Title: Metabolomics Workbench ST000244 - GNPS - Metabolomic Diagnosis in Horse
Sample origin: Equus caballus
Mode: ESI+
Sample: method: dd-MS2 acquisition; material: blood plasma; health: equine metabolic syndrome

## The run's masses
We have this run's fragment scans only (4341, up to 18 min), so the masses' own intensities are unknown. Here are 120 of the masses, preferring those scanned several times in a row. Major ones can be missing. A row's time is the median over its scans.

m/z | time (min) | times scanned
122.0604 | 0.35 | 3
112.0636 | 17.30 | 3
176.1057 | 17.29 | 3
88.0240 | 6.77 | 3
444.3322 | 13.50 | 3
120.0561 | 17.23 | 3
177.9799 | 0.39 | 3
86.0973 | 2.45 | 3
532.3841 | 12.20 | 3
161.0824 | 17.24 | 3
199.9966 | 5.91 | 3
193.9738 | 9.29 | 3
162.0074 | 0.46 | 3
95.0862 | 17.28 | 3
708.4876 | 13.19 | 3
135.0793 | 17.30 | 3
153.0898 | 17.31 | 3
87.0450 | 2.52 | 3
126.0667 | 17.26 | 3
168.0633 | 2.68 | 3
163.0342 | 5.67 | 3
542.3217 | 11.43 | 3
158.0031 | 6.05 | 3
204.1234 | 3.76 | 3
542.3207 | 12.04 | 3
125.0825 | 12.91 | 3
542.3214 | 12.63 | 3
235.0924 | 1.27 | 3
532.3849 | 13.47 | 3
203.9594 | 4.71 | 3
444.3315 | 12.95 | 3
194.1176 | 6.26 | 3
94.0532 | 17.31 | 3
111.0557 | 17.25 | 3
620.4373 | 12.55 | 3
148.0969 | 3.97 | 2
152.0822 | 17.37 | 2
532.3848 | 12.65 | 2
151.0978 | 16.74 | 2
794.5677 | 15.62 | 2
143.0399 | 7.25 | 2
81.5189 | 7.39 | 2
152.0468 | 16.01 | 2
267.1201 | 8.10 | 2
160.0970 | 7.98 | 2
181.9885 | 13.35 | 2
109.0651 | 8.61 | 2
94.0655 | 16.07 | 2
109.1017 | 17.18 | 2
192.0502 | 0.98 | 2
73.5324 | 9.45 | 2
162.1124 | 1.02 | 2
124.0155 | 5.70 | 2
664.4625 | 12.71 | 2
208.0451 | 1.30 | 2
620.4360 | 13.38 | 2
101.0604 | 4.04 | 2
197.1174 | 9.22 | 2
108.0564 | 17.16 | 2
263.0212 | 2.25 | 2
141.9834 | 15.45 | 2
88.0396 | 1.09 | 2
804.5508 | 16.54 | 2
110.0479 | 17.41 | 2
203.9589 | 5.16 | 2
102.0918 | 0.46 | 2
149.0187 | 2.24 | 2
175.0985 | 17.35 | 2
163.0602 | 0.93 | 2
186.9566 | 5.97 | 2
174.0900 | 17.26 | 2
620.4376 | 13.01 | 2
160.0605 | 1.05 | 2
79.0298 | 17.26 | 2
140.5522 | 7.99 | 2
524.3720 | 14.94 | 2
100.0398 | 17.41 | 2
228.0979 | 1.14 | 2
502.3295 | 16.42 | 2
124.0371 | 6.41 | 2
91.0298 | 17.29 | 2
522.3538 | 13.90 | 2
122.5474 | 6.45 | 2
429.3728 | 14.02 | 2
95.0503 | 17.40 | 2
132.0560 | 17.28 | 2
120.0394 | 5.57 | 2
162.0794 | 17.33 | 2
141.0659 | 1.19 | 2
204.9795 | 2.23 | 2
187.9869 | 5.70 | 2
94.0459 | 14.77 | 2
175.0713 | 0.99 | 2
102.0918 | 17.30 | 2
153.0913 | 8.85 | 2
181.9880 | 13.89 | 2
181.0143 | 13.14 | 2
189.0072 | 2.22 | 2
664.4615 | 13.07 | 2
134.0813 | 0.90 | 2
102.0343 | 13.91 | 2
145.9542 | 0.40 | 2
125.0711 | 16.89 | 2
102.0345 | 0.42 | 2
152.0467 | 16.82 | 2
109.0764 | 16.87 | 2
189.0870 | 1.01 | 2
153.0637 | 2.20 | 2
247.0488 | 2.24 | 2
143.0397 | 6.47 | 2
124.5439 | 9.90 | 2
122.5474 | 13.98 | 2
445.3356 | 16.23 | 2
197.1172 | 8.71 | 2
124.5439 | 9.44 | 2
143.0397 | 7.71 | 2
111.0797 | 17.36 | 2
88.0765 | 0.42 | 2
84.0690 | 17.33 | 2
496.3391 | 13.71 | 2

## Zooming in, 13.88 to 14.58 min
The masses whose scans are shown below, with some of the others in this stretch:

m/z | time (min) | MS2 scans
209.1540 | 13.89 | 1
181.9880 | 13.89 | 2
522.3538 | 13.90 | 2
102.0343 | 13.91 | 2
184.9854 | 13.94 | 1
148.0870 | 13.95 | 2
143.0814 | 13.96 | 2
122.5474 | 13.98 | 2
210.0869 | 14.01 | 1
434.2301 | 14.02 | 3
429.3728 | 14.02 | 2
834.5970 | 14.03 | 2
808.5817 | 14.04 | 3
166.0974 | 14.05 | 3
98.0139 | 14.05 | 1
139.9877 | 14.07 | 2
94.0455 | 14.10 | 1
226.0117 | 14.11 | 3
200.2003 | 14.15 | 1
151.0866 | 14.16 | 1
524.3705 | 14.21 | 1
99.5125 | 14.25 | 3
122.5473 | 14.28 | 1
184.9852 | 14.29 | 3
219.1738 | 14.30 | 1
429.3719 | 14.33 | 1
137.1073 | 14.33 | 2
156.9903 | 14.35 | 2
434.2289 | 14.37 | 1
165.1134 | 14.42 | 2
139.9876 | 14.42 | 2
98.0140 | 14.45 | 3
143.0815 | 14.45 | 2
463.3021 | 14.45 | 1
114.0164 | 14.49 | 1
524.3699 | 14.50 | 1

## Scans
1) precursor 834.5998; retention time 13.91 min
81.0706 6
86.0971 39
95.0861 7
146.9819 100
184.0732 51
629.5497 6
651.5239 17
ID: Assigned ions: 146.9819 C2H5NaO4P+, 95.0861 C7H11+, 86.0971 C5H12N+, 81.0706 C6H9+. Tentative composition C46H86NNaO8P+.

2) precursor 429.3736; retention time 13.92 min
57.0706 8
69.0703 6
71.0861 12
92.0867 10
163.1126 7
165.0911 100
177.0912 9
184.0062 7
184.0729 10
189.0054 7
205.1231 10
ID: Peaks explained: 205.1231 C13H17O2+, 165.0911 C10H13O2+, 71.0861 C5H11+. Tentative composition C29H49O2+.

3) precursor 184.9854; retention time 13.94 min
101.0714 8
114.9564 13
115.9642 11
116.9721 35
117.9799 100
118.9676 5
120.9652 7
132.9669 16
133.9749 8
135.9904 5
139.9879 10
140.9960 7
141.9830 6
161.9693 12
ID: Reads as inorganic or metal-containing ion.

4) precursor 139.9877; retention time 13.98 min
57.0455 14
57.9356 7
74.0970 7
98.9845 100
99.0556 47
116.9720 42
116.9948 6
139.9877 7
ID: No confident formula. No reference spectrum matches.

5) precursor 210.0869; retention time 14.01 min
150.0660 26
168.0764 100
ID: Losses from the precursor: C2H2O to 168.0764, C2H4O2 to 150.0660. No confident formula. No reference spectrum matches.

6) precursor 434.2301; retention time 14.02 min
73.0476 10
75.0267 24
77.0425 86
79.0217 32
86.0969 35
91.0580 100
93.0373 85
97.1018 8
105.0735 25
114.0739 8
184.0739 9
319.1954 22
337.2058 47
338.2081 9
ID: Low-mass fragments fit 97.1018 C7H13+, 86.0969 C5H12N+. No confident formula. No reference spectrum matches.

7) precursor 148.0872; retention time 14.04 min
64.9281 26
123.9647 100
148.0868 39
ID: Tentative composition C8H10N3+. Another ion of the same compound would help confirm this. Much of the strong signal is not assigned to this ion.

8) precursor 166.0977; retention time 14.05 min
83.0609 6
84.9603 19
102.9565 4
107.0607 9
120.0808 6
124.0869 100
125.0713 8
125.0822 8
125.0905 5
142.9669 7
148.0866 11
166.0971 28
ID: Losses from the precursor: H2O to 148.0866, C2H2O to 124.0869. Peaks explained: 148.0866 C8H10N3+, 125.0713 C6H9N2O+, 124.0869 C6H10N3+, 107.0607 C6H7N2+. Ion C8H12N3O+, likely [M+H]+ of C8H11N3O; structure open.

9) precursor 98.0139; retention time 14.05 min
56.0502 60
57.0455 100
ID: No confident formula. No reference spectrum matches.

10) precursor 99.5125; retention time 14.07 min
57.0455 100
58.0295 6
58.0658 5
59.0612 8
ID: No confident formula. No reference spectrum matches.

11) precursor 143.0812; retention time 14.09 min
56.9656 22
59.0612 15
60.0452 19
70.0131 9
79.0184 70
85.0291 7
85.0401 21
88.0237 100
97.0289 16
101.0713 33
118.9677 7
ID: Losses from the precursor: C2H2O to 101.0713. Assigned ions: 101.0713 C4H9N2O+, 85.0401 C3H5N2O+, 79.0184 C5H3O+, 60.0452 C2H6NO+. Ion C6H11N2O2+, likely [M+H]+ of C6H10N2O2; structure open.
Ranked candidates for C6H10N2O2 [M+H]+: N-(1-acetamidoethenyl)acetamide, C=C(NC(C)=O)NC(C)=O 15%; something else 85%

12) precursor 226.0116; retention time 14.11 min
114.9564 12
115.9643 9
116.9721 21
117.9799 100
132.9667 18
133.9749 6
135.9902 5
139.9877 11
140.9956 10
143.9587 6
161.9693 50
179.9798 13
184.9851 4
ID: Reads as inorganic or metal-containing ion.

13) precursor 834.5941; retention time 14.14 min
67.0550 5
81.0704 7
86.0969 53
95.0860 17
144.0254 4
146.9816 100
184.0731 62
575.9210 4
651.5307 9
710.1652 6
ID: Assigned ions: 146.9816 C2H5NaO4P+, 95.0860 C7H11+, 86.0969 C5H12N+, 81.0704 C6H9+, 67.0550 C5H7+. Tentative composition C46H86NNaO8P+. Likely class: Glycerophospholipids.

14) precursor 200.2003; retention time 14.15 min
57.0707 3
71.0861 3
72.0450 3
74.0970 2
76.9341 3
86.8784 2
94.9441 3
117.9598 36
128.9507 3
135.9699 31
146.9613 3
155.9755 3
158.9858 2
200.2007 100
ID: Assigned ions: 72.0450 C3H6NO+, 71.0861 C5H11+, 57.0707 C4H9+. Tentative composition C12H26NO+.

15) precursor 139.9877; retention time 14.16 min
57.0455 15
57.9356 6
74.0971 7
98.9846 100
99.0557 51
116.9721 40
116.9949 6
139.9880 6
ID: No confident formula. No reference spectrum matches.

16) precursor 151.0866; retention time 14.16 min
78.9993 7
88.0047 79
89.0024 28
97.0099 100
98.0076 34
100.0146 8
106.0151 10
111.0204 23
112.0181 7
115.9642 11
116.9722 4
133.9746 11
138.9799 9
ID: Tentative composition C8H11N2O+. The call may need more than this one scan. Much of the strong signal is not assigned to this ion.

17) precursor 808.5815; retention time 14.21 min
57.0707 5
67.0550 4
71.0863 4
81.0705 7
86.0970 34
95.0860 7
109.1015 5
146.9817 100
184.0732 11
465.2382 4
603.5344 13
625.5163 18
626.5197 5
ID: Peaks explained: 146.9817 C2H5NaO4P+, 86.0970 C5H12N+. Ion C44H84NNaO8P+, likely [M+Na]+ of C44H84NO8P; structure open.

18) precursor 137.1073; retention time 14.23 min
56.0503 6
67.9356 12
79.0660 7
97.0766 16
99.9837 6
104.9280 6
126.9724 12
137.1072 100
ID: Peaks explained: 97.0766 C5H9N2+, 56.0503 C3H6N+. Ion C8H13N2+, likely [M+H]+ of C8H12N2; structure open.

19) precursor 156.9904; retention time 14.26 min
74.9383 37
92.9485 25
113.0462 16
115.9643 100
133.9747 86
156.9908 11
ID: Reads as inorganic or metal-containing ion.

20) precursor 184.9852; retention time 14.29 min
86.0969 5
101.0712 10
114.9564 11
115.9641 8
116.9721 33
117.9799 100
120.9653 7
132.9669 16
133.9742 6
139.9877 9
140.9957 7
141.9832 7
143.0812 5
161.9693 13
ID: Reads as inorganic or metal-containing ion.

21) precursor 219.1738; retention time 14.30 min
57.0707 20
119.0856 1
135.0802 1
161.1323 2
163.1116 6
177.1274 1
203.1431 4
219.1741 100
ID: Fragment formulas: 203.1431 C14H19O+, 163.1116 C11H15O+, 57.0707 C4H9+. Ion formula C15H23O+; adduct and structure open.

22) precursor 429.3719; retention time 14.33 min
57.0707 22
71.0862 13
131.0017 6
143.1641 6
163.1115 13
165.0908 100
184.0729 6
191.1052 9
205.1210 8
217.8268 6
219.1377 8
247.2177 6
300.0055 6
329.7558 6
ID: Fragment formulas: 165.0908 C10H13O2+, 163.1115 C11H15O+, 57.0707 C4H9+. Tentative composition C29H49O2+. Likely class: Prenol lipids.
Ranked candidates: Cc1c(C)c2c(c(C)c1O)CCC(C)(C=CCC(C)CCCC(C)CCCC(C)C)O2 as [M+H]+ 20%; 13-hydroxy-alpha-tocopherol, Cc1c(C)c2c(c(C)c1O)CCC(C)(CCCC(C)CCCC(C)CCCC(C)CO)O2 as [M+H-H2O]+ 4%; Cc1c(C)c2c(c(C)c1O)CCC(C)(CCCC(C)CCCC(C)CCCC(C)(C)O)O2 as [M+H-H2O]+ 3%; Cc1c(C)c2c(c(C)c1O)CCC(C)(CCCC(C)CCCC(C)CCC1CC1C)O2 as [M+H]+ 3%; something else 70%

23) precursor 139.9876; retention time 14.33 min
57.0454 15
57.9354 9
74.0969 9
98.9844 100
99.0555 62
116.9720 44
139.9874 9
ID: No confident formula. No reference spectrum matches.

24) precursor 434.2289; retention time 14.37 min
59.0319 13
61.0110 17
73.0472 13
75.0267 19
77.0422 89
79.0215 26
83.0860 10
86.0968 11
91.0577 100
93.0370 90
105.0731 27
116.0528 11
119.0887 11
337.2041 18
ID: Low-mass fragments fit 86.0968 C5H12N+, 83.0860 C6H11+. Ranked ion formulas (unconfirmed): C23H36N3OS2+ 0.10. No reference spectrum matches.

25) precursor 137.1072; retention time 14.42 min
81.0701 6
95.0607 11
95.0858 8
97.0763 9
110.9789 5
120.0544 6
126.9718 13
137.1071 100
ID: Losses from the precursor: C3H6 to 95.0607. Fragments: 97.0763 C5H9N2+, 95.0858 C7H11+, 95.0607 C5H7N2+. Ion C8H13N2+, likely [M+H]+ of C8H12N2; structure open.
Ranked candidates for C8H12N2 [M+H]+: 2-cyclopropylpyrrolidine-1-carbonitrile, N#CN1CCCC1C1CC1 11%; 2-methyl-6-azabicyclo[3.1.1]heptane-6-carbonitrile, CC1CCC2CC1N2C#N 3%; something else 86%

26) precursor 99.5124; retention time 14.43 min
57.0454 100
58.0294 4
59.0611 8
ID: No confident formula. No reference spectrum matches.

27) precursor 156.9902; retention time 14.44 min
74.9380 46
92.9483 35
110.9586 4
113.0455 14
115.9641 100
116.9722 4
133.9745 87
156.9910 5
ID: Reads as inorganic or metal-containing ion.

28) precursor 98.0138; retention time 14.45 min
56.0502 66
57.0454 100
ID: No confident formula. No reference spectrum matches.

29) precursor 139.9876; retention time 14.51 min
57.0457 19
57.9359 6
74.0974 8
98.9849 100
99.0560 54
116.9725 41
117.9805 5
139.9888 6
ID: No confident formula. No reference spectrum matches.

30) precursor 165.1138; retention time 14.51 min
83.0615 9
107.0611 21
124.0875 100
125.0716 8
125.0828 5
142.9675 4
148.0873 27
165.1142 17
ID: Assigned product ions: 148.0873 C8H10N3+, 124.0875 C6H10N3+. Ion formula C8H13N4+; adduct and structure open.

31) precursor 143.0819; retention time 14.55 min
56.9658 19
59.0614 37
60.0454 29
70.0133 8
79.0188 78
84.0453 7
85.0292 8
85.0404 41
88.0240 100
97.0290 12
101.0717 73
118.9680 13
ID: Losses from the precursor: C2H2O to 101.0717. Peaks explained: 101.0717 C4H9N2O+, 97.0290 C5H5O2+, 85.0404 C3H5N2O+, 79.0188 C5H3O+, 60.0454 C2H6NO+, 59.0614 C2H7N2+. Ion C6H11N2O2+, likely [M+H]+ of C6H10N2O2; structure open.
Ranked candidates for C6H10N2O2 [M+H]+: N-(1-acetamidoethenyl)acetamide, C=C(NC(C)=O)NC(C)=O 15%; something else 85%

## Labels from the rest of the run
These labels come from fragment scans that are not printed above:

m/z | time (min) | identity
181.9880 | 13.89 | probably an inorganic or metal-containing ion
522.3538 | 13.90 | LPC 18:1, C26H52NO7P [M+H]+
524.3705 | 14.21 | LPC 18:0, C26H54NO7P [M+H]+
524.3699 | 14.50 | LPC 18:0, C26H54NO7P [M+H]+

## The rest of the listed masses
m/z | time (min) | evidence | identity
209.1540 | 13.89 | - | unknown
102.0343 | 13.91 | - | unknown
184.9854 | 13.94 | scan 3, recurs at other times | probably an inorganic or metal-containing ion (perhaps background, or a peak's tail)
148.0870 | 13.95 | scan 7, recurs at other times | tentatively C8H10N3+ (the spectrum may be mixed) (perhaps background, or a peak's tail)
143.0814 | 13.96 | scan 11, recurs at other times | probably C6H10N2O2 [M+H]+ (perhaps background, or a peak's tail)
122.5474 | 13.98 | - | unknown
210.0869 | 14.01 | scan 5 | unknown
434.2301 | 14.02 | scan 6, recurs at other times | unknown (perhaps background, or a peak's tail)
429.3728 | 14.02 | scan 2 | tentatively C29H49O2+
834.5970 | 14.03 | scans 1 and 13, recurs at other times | tentatively C46H86NNaO8P+ (perhaps background, or a peak's tail)
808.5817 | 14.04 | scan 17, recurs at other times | probably C44H84NO8P [M+Na]+ (perhaps background, or a peak's tail)
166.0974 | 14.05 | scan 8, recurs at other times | probably C8H11N3O [M+H]+ (perhaps background, or a peak's tail)
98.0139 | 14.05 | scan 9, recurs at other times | unknown (perhaps background, or a peak's tail)
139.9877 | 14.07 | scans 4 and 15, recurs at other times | unknown (perhaps background, or a peak's tail)
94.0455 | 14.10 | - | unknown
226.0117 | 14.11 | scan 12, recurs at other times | probably an inorganic or metal-containing ion (perhaps background, or a peak's tail)
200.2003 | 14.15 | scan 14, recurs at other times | tentatively C12H26NO+ (perhaps background, or a peak's tail)
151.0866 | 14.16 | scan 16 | tentatively C8H11N2O+ (the spectrum may be mixed)
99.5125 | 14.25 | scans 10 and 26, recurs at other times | unknown (perhaps background, or a peak's tail)
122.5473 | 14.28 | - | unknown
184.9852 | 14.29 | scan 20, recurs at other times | probably an inorganic or metal-containing ion (perhaps background, or a peak's tail)
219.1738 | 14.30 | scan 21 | C15H23O+
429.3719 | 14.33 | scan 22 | tentatively C29H49O2+
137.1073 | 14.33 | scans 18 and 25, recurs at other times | probably C8H12N2 [M+H]+ (perhaps background, or a peak's tail)
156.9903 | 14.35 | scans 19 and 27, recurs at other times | probably an inorganic or metal-containing ion (perhaps background, or a peak's tail)
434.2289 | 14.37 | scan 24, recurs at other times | unknown (perhaps background, or a peak's tail)
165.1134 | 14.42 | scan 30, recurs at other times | C8H13N4+ (perhaps background, or a peak's tail)
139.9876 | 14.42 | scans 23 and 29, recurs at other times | unknown (perhaps background, or a peak's tail)
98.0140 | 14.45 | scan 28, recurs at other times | unknown (perhaps background, or a peak's tail)
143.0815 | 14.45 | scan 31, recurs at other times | probably C6H10N2O2 [M+H]+ (perhaps background, or a peak's tail)
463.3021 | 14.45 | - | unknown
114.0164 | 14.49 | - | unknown